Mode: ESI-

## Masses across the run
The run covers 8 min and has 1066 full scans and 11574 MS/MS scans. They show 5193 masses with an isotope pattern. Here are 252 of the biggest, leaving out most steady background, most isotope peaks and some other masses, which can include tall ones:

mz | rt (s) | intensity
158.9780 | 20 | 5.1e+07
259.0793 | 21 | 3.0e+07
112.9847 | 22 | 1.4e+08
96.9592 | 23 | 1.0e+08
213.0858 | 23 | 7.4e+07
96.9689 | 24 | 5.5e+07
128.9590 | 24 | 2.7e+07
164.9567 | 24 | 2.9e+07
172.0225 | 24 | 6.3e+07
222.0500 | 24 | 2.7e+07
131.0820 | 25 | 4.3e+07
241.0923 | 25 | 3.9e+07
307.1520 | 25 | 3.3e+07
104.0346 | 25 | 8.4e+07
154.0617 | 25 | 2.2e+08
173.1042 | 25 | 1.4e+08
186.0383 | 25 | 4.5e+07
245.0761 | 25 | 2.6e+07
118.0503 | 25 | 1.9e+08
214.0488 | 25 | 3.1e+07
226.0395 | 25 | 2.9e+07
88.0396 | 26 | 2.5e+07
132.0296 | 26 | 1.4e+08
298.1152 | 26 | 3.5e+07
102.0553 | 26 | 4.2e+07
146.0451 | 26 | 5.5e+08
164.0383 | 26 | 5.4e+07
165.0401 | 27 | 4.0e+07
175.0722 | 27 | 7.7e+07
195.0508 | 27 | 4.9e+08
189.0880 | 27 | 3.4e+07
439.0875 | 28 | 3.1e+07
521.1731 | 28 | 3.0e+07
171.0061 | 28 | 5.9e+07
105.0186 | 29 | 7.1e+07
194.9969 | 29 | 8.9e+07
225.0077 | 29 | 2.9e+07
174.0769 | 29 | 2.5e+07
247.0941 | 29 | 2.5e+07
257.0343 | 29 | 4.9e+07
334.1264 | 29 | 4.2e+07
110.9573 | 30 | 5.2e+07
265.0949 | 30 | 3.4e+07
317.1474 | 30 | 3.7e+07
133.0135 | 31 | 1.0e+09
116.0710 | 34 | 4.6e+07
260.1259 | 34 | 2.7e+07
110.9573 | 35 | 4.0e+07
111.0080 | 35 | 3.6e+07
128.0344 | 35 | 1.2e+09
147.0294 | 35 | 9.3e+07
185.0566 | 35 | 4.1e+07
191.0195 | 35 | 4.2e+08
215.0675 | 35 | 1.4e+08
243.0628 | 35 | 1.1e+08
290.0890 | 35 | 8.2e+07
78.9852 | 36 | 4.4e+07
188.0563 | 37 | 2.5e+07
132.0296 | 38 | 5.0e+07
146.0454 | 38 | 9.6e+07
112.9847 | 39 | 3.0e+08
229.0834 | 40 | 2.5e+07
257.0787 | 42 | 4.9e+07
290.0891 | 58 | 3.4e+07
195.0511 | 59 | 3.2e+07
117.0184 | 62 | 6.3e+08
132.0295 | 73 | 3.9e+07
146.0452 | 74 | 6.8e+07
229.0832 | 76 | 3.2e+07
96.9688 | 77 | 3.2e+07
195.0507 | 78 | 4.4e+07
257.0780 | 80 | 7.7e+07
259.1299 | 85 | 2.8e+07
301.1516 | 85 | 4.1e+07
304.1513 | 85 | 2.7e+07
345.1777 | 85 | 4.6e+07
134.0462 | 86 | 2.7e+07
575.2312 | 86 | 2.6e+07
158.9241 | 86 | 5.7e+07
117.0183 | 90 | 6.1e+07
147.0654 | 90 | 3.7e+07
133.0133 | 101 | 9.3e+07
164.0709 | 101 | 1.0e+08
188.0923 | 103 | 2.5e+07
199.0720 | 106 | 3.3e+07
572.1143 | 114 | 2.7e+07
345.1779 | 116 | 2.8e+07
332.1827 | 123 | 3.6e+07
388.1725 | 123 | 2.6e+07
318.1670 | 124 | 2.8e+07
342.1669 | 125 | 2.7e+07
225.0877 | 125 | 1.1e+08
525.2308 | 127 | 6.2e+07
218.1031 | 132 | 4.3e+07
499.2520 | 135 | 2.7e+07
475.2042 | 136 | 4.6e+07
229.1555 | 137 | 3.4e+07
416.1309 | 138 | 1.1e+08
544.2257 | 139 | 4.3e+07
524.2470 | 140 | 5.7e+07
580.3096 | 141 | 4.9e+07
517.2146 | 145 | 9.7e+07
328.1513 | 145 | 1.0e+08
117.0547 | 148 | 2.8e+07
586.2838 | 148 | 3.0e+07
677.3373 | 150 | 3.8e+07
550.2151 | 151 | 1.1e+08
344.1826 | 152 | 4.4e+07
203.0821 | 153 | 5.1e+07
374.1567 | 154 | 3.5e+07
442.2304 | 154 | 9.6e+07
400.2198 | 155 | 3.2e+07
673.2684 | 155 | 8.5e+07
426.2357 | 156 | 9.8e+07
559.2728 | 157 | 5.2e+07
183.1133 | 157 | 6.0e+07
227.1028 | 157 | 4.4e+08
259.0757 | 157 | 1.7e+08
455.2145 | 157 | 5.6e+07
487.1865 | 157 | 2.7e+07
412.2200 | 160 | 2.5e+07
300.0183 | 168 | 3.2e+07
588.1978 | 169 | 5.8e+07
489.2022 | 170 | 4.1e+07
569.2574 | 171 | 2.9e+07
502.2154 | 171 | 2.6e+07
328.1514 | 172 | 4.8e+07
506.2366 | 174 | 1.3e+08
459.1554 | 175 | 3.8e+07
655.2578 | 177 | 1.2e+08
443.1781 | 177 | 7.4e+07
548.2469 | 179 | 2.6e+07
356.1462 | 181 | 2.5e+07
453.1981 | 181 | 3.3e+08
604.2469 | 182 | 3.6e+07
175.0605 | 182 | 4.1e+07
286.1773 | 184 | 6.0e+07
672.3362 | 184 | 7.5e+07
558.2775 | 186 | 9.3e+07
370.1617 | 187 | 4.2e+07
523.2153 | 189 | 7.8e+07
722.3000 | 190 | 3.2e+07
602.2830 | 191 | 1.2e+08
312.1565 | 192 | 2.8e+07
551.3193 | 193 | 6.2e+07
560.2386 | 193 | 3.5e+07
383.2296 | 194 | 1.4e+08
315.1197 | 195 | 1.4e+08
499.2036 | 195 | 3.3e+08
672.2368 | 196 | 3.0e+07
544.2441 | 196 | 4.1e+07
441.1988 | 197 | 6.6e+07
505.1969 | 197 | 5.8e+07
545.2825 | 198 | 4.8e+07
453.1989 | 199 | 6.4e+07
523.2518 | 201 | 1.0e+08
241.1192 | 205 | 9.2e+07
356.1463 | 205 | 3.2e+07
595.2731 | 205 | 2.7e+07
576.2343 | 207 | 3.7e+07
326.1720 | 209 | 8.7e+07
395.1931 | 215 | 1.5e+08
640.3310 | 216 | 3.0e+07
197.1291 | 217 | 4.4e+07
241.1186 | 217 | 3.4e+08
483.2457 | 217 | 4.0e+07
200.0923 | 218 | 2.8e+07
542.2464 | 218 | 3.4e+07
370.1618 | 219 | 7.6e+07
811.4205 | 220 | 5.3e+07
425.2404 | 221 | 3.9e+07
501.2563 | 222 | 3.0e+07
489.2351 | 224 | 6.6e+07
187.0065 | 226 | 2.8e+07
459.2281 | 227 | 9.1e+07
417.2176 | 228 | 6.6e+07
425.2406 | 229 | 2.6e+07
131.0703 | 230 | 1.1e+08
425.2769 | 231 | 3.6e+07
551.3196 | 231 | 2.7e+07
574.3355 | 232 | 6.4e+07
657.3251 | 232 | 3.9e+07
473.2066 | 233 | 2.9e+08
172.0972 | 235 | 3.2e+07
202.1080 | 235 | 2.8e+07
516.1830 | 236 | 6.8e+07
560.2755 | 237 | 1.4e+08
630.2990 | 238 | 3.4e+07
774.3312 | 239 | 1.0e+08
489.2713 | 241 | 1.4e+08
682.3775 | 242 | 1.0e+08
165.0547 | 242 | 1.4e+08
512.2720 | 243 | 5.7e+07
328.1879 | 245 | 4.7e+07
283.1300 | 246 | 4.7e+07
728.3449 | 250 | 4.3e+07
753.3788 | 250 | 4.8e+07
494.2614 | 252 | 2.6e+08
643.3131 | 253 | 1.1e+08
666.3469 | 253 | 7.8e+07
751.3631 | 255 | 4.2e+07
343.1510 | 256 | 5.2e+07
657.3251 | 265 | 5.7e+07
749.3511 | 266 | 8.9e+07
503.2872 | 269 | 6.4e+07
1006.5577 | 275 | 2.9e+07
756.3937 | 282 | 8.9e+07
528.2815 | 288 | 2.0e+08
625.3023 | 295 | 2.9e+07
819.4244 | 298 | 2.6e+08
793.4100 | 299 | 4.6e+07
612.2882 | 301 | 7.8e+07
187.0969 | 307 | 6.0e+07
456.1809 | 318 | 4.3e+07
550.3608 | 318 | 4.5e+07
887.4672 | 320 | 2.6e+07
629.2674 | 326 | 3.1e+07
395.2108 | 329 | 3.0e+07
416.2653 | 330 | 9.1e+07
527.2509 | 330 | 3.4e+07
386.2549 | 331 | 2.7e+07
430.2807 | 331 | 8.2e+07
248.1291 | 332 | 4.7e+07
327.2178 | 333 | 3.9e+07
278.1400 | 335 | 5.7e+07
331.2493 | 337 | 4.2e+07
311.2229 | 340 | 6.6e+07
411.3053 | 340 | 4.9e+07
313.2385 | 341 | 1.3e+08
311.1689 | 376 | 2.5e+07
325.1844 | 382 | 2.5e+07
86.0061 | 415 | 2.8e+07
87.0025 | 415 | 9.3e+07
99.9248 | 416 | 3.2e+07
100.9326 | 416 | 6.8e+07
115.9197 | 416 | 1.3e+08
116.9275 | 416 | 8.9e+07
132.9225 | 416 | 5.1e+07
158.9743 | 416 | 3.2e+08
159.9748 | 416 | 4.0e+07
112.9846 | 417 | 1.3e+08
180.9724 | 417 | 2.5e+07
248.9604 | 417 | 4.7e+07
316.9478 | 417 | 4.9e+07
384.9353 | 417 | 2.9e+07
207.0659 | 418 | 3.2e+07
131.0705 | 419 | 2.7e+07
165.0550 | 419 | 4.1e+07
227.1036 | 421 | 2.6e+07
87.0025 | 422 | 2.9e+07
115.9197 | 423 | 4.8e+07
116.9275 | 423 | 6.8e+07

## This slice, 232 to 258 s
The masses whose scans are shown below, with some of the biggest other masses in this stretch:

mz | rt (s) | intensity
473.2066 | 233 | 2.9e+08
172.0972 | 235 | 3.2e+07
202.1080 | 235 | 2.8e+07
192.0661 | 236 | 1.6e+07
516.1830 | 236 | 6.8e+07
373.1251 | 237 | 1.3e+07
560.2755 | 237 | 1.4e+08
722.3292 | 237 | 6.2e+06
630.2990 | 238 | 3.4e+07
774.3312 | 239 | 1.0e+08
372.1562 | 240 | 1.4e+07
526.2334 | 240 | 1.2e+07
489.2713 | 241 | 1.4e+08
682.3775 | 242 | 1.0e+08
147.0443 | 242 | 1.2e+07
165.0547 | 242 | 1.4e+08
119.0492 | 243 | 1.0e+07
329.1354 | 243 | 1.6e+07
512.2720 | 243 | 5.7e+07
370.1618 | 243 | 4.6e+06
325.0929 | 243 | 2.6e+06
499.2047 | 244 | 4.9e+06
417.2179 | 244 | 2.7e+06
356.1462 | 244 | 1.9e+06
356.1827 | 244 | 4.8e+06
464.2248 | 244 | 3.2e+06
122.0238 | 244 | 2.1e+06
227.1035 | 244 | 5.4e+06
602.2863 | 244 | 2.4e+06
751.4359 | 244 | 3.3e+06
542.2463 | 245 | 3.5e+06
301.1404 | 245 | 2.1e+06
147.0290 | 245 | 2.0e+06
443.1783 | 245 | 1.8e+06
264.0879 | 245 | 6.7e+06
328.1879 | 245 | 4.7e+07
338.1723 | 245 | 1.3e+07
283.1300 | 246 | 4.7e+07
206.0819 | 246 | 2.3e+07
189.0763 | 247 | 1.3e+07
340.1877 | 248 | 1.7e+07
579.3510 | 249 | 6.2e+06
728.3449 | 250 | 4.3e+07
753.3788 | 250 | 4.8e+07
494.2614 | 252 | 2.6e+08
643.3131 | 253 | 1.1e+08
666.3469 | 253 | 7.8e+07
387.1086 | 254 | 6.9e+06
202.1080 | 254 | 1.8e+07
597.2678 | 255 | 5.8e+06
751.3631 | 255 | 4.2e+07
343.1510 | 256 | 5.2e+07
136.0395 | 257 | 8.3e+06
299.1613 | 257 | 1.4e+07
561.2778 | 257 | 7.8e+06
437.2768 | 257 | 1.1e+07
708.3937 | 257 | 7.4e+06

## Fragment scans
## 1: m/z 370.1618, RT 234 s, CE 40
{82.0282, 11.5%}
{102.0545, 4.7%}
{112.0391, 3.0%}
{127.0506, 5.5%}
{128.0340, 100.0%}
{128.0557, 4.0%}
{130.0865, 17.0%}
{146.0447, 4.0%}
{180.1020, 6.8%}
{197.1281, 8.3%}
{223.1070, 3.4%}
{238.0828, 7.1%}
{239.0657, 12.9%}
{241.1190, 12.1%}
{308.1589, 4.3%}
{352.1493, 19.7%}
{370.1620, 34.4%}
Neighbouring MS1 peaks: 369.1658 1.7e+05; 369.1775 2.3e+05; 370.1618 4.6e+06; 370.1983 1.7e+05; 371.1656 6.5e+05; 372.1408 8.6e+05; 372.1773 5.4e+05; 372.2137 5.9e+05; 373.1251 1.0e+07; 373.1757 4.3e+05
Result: Likely formula C16H25N3O7 ([M-H]-, ion C16H24N3O7-). Estimated probability 0.99.

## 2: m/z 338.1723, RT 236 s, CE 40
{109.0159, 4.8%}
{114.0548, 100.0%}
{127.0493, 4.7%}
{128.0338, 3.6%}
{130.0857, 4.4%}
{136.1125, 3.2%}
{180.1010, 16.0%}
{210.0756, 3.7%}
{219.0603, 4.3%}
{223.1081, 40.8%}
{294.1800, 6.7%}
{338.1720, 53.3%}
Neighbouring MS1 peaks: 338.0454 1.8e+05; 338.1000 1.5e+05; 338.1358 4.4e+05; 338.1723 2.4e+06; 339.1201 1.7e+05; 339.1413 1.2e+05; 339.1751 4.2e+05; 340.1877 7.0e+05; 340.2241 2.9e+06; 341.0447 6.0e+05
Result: Ion formula C16H24N3O5-; adduct and structure open. Estimated probability 1.00. Class: Polypeptides.

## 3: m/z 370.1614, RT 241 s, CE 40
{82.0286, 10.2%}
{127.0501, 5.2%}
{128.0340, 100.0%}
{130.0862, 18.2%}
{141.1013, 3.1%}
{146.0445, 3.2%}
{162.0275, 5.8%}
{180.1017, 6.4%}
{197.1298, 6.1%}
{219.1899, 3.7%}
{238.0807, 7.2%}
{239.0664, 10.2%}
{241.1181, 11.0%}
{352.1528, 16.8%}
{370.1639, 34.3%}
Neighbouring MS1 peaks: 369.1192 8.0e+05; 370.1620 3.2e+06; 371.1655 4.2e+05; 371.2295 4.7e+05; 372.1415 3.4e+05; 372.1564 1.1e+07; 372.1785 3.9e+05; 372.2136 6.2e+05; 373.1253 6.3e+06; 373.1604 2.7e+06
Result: Likely formula C16H25N3O7 ([M-H]-, ion C16H24N3O7-). Estimated probability 0.99.

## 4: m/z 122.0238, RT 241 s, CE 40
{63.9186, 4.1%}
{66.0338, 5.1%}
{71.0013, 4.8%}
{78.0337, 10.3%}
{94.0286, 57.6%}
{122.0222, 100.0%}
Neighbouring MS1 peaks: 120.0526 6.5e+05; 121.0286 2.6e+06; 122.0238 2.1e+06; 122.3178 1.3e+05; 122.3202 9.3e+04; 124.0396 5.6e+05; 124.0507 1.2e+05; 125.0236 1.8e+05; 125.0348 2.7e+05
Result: Likely formula C6H5NO2 ([M-H]-, ion C6H4NO2-). Estimated probability 0.98.
Ranked candidates for C6H5NO2 [M-H]-:
- Isonicotinic acid, O=C(O)c1ccncc1, p=24%
- nicotinic acid, O=C(O)c1cccnc1, p=10%
- 1,4-dihydrofuro[3,4-b]pyrrol-6-one, O=C1OCc2cc[nH]c21, p=10%
- 2-hydroxy-4-iminocyclohexa-2,5-dien-1-one, N=C1C=CC(=O)C(O)=C1, p=6%
- 1H-pyrrole-2,5-dicarbaldehyde, O=Cc1ccc(C=O)[nH]1, p=5%
- not listed, p=45%

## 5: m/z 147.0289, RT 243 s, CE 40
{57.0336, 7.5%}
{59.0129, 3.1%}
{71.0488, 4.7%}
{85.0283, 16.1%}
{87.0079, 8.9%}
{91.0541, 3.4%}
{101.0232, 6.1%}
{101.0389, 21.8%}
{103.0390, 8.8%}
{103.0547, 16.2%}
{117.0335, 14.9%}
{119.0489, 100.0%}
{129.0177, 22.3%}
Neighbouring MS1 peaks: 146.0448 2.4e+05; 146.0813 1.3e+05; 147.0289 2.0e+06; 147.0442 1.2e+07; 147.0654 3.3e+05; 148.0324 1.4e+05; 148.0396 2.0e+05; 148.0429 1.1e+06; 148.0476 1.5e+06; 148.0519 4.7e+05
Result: Ion formula C5H7O5-; adduct and structure open. The spectrum may be mixed.

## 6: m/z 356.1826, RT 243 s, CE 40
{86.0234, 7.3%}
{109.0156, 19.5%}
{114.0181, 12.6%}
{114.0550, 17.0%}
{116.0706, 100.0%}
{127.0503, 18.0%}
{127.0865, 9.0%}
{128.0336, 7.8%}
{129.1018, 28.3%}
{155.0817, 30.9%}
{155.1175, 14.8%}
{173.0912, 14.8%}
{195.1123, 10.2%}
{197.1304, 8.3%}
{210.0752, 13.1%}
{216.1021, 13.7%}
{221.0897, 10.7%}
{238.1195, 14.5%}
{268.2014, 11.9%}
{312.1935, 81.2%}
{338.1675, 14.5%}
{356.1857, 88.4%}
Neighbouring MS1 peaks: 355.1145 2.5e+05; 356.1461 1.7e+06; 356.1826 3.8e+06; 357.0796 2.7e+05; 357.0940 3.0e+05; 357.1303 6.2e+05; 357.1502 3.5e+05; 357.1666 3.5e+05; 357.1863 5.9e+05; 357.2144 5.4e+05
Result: Neutral losses: H2O to 338.1675. Low-mass fragments fit 116.0706 C5H10NO2-, 114.0550 C5H8NO2-, 114.0181 C4H4NO3-, 86.0234 C3H4NO2-.

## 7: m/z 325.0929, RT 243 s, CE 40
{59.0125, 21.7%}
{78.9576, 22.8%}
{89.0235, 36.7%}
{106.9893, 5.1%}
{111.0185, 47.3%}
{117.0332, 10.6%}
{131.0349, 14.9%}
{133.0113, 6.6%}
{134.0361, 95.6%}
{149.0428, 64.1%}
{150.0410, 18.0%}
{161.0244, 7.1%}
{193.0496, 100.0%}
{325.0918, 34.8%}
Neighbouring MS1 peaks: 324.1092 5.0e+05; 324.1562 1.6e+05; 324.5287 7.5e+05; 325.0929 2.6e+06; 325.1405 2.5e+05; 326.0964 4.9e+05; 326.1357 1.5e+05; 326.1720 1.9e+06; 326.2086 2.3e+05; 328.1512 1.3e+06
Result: Likely formula C15H18O8 ([M-H]-, ion C15H17O8-). Estimated probability 0.93. Class: Cinnamic acids and derivatives.

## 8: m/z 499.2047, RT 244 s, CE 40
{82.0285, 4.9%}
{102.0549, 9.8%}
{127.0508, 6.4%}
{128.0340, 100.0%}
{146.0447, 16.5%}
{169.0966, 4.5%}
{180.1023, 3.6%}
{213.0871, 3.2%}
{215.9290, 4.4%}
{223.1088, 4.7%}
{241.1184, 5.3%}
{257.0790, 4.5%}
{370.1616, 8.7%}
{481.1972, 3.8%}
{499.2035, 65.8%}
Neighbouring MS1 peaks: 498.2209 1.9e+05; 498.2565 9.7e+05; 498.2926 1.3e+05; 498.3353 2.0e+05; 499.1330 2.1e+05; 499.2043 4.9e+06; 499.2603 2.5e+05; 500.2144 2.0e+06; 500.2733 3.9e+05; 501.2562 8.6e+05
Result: Ion formula C21H31N4O10-; adduct and structure open. Estimated probability 0.95.

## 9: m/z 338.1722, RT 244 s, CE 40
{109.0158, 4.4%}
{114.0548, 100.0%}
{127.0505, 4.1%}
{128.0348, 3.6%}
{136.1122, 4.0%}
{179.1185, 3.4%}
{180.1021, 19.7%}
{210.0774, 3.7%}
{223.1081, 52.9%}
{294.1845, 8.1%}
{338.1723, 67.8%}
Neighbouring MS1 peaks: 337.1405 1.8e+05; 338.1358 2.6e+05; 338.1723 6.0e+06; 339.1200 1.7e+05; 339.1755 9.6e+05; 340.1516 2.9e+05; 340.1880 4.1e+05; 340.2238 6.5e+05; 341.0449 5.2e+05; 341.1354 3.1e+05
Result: Ion formula C16H24N3O5-; adduct and structure open. Estimated probability 1.00. Class: Polypeptides.

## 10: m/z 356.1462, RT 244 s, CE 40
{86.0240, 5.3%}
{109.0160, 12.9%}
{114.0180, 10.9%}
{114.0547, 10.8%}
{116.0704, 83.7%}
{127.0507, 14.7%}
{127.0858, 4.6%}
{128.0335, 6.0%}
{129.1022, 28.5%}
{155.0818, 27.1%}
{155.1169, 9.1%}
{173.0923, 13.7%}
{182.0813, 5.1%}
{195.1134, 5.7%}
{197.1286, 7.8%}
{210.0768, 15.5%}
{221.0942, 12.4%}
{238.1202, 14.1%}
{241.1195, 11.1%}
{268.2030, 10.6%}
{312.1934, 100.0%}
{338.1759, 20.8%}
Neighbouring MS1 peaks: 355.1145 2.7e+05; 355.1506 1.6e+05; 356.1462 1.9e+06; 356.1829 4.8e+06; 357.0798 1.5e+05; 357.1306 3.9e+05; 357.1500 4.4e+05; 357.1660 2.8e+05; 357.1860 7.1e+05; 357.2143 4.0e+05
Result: Low-mass fragments fit 116.0704 C5H10NO2-, 114.0547 C5H8NO2-, 114.0180 C4H4NO3-, 86.0240 C3H4NO2-. The spectrum may be mixed.

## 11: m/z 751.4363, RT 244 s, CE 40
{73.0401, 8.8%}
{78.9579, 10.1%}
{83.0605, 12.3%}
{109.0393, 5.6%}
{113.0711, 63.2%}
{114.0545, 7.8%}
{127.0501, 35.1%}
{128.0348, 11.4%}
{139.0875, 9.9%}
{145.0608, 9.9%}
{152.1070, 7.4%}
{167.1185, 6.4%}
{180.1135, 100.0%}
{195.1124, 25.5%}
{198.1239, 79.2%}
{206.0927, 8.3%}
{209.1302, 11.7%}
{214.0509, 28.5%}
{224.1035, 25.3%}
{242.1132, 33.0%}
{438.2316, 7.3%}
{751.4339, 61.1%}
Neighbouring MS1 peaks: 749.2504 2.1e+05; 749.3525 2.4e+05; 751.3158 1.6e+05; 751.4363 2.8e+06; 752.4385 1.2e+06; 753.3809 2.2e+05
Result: Low-mass fragments fit 167.1185 C9H15N2O-, 139.0875 C7H11N2O-, 113.0711 C5H9N2O-, 83.0605 C4H7N2-, 73.0401 C2H5N2O-.

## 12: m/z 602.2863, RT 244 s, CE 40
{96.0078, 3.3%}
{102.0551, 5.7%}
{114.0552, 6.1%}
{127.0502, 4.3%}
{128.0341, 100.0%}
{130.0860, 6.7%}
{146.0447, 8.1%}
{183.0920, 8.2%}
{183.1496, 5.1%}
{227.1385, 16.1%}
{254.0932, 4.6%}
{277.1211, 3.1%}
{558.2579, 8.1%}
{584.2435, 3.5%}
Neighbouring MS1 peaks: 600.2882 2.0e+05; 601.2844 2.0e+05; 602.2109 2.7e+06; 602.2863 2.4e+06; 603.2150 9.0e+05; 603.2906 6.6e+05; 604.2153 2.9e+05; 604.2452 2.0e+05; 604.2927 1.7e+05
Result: Likely formula C29H41N5O9 ([M-H]-, ion C29H40N5O9-). A better scan would help confirm this. Estimated probability 0.92. The spectrum may be mixed.

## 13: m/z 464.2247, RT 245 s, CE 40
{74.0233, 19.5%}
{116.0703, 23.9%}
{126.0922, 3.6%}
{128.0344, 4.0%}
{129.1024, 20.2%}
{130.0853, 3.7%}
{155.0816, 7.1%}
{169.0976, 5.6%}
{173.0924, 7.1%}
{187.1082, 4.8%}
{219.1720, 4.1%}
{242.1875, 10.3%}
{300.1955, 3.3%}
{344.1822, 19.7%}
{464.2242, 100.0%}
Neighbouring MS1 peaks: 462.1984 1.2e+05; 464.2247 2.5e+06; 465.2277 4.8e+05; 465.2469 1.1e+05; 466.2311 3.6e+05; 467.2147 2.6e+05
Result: Ranked ion formulas (unconfirmed): C19H34N3O10-, score 0.35. Low-mass fragments fit 128.0344 C5H6NO3-, 126.0922 C7H12NO-, 116.0703 C5H10NO2-, 74.0233 C2H4NO2-. Often a marker: 74.0233 (glycinate); isomers are possible.

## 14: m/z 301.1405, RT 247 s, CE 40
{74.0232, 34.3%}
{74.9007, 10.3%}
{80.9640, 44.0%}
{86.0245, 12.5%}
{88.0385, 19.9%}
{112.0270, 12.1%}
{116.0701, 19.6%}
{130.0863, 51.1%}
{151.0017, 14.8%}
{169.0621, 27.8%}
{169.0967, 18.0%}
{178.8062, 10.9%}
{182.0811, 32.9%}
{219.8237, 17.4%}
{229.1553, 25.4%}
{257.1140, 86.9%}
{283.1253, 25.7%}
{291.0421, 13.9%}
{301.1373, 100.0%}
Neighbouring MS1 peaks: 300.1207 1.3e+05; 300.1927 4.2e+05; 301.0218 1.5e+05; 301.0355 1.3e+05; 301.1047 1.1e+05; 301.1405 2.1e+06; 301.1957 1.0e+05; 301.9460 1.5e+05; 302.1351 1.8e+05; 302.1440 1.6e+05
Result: Tentative composition C13H21N2O6-. Another ion of the same compound would help confirm this. Estimated probability 0.80.

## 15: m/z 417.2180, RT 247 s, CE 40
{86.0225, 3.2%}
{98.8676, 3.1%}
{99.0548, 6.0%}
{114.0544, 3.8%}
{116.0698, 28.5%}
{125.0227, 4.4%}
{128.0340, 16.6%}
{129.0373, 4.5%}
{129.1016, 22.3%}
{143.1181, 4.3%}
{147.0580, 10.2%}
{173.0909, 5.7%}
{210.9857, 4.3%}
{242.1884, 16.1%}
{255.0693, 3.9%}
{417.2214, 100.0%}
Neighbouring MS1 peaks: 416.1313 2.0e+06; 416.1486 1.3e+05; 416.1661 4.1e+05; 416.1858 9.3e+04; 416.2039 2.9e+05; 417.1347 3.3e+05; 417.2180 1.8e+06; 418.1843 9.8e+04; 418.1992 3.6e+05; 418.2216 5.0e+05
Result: Low-mass fragments fit 128.0340 C5H6NO3-, 116.0698 C5H10NO2-.

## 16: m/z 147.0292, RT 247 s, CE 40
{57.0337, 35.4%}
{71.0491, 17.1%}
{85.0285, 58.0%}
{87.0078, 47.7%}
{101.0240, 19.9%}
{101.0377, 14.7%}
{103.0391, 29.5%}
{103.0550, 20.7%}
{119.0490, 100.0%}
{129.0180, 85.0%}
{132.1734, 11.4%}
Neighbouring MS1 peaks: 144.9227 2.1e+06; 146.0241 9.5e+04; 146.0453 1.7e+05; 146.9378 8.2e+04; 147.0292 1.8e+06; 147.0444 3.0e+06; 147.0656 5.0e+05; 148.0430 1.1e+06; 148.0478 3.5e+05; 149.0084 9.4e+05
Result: Ion formula C5H7O5-; adduct and structure open. Estimated probability 0.99. The spectrum may be mixed.

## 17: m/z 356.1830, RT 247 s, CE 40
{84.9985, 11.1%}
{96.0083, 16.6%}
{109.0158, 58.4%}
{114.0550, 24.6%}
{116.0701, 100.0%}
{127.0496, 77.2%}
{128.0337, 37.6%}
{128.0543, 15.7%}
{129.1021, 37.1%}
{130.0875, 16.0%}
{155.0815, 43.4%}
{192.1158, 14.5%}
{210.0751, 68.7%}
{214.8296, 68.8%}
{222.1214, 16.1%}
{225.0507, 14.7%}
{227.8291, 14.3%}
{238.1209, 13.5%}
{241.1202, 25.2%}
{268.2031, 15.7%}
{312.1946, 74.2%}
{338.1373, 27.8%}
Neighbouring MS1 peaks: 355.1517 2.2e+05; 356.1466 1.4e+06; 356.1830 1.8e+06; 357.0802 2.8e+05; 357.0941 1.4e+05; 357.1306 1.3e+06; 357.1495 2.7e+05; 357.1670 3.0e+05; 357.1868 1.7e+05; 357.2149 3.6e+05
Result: Tentative composition C16H26N3O6-. Another ion of the same compound would help confirm this. Estimated probability 0.80.

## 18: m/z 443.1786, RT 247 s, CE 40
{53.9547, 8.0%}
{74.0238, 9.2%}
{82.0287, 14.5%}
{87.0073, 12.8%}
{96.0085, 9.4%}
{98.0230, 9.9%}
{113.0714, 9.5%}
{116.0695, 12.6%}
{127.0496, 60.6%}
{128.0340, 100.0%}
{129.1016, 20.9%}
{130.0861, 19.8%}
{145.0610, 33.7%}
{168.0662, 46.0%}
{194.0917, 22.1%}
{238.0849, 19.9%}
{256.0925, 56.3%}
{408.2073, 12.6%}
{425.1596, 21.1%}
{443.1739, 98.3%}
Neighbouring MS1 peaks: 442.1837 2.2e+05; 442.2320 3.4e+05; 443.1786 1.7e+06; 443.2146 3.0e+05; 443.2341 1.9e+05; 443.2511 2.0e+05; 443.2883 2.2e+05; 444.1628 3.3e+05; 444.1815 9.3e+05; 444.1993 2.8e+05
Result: Reads as magnesium adduct ion (MgC16H34NO9Cl-). Estimated probability 0.53.

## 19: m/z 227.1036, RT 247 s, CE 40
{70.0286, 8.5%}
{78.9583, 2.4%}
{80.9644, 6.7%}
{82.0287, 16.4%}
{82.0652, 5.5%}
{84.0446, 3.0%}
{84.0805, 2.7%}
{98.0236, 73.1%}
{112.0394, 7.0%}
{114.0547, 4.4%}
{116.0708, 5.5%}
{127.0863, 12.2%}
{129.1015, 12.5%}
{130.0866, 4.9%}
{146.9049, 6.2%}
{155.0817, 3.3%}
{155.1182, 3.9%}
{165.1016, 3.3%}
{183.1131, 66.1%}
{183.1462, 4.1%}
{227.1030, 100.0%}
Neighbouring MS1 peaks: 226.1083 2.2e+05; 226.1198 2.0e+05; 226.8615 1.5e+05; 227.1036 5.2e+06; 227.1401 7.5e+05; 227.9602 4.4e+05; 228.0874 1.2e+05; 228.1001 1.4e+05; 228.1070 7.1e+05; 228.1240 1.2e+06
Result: [M-H]- of C10H16N2O4; probably Pyroglutamylvaline, CC(C)C(NC(=O)C1CCC(=O)N1)C(=O)O or a near isomer. Estimated probability 0.72. Class: Carboxylic acids and derivatives.

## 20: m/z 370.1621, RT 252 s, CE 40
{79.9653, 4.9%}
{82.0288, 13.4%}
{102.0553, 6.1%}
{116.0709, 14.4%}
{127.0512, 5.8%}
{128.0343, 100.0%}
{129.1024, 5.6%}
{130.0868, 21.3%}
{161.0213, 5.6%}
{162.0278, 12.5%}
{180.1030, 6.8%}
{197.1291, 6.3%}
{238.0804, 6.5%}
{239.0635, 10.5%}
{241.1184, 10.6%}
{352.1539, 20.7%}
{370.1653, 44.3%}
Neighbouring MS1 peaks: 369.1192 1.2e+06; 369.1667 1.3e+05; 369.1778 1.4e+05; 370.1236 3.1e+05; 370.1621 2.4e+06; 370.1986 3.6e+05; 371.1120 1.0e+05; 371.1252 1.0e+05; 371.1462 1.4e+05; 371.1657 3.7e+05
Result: Ion formula C16H24N3O7-; adduct and structure open. Estimated probability 1.00.

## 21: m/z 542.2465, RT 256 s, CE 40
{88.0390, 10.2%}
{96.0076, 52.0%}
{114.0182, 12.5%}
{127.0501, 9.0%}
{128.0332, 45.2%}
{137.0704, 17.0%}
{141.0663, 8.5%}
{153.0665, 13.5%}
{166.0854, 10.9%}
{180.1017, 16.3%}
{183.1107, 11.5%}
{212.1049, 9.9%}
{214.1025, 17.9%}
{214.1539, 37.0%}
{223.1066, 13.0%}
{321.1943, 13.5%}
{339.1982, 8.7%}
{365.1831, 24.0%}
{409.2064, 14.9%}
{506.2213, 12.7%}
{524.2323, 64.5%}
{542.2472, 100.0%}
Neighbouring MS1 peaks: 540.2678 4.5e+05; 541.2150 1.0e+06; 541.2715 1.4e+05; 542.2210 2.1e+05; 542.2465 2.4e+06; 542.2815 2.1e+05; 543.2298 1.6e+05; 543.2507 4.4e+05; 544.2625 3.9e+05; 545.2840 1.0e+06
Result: Neutral losses: H2O to 524.2323, 2 H2O to 506.2213. Low-mass fragments fit 114.0182 C4H4NO3-, 88.0390 C3H6NO2-.

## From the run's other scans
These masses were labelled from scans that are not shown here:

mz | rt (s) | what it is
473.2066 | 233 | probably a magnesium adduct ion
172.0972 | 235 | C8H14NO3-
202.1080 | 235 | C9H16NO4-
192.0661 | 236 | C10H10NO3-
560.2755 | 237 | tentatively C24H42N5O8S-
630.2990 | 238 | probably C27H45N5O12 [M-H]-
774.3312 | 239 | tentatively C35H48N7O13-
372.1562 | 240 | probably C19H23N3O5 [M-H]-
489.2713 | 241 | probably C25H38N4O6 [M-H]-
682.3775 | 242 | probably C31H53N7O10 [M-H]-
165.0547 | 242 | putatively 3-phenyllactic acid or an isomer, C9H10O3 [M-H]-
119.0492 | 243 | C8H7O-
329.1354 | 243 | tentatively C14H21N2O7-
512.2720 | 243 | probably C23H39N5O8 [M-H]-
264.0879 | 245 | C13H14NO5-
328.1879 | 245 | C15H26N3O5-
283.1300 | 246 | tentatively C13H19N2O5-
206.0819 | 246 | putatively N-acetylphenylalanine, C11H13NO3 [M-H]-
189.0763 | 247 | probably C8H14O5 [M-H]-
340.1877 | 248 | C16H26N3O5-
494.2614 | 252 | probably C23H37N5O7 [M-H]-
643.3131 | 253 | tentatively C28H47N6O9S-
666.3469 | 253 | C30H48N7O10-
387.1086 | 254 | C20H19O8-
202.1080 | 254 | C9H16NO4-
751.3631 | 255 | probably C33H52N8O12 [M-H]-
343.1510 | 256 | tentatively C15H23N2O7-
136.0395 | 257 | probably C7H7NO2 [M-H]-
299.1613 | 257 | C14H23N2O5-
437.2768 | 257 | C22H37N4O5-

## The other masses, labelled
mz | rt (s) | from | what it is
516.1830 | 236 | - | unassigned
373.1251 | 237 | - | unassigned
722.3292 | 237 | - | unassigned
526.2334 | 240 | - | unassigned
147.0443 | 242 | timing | probably [M-H-H2O]- of the molecule that gives 165.0547 (putatively 3-phenyllactic acid or an isomer)
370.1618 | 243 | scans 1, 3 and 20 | probably C16H25N3O7 [M-H]-
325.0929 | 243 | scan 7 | probably C15H18O8 [M-H]-
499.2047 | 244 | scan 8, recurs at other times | C21H31N4O10- (perhaps background, or a peak's tail)
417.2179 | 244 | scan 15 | unassigned
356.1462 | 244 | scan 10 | unassigned
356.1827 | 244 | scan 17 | tentatively C16H26N3O6-
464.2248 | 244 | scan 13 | unassigned
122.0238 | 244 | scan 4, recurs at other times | probably C6H5NO2 [M-H]- (perhaps background, or a peak's tail)
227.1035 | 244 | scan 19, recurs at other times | likely Pyroglutamylvaline or an isomer, C10H16N2O4 [M-H]- (perhaps background, or a peak's tail)
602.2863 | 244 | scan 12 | probably C29H41N5O9 [M-H]- (the spectrum may be mixed)
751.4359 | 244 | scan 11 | unassigned
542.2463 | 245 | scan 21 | unassigned
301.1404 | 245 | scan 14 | tentatively C13H21N2O6-
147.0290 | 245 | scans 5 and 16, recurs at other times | probably C5H7O5- (the spectrum may be mixed) (perhaps background, or a peak's tail)
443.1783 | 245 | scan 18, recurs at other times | probably a magnesium adduct ion (perhaps background, or a peak's tail)
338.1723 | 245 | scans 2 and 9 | C16H24N3O5-
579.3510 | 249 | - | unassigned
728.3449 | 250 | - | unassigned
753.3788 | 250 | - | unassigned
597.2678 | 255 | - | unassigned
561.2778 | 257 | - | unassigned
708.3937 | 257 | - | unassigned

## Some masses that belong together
- At 242 s, 2 masses probably come from one molecule, putatively 3-phenyllactic acid or an isomer (C9H10O3): 165.0547 [M-H]- and 147.0443 [M-H-H2O]-.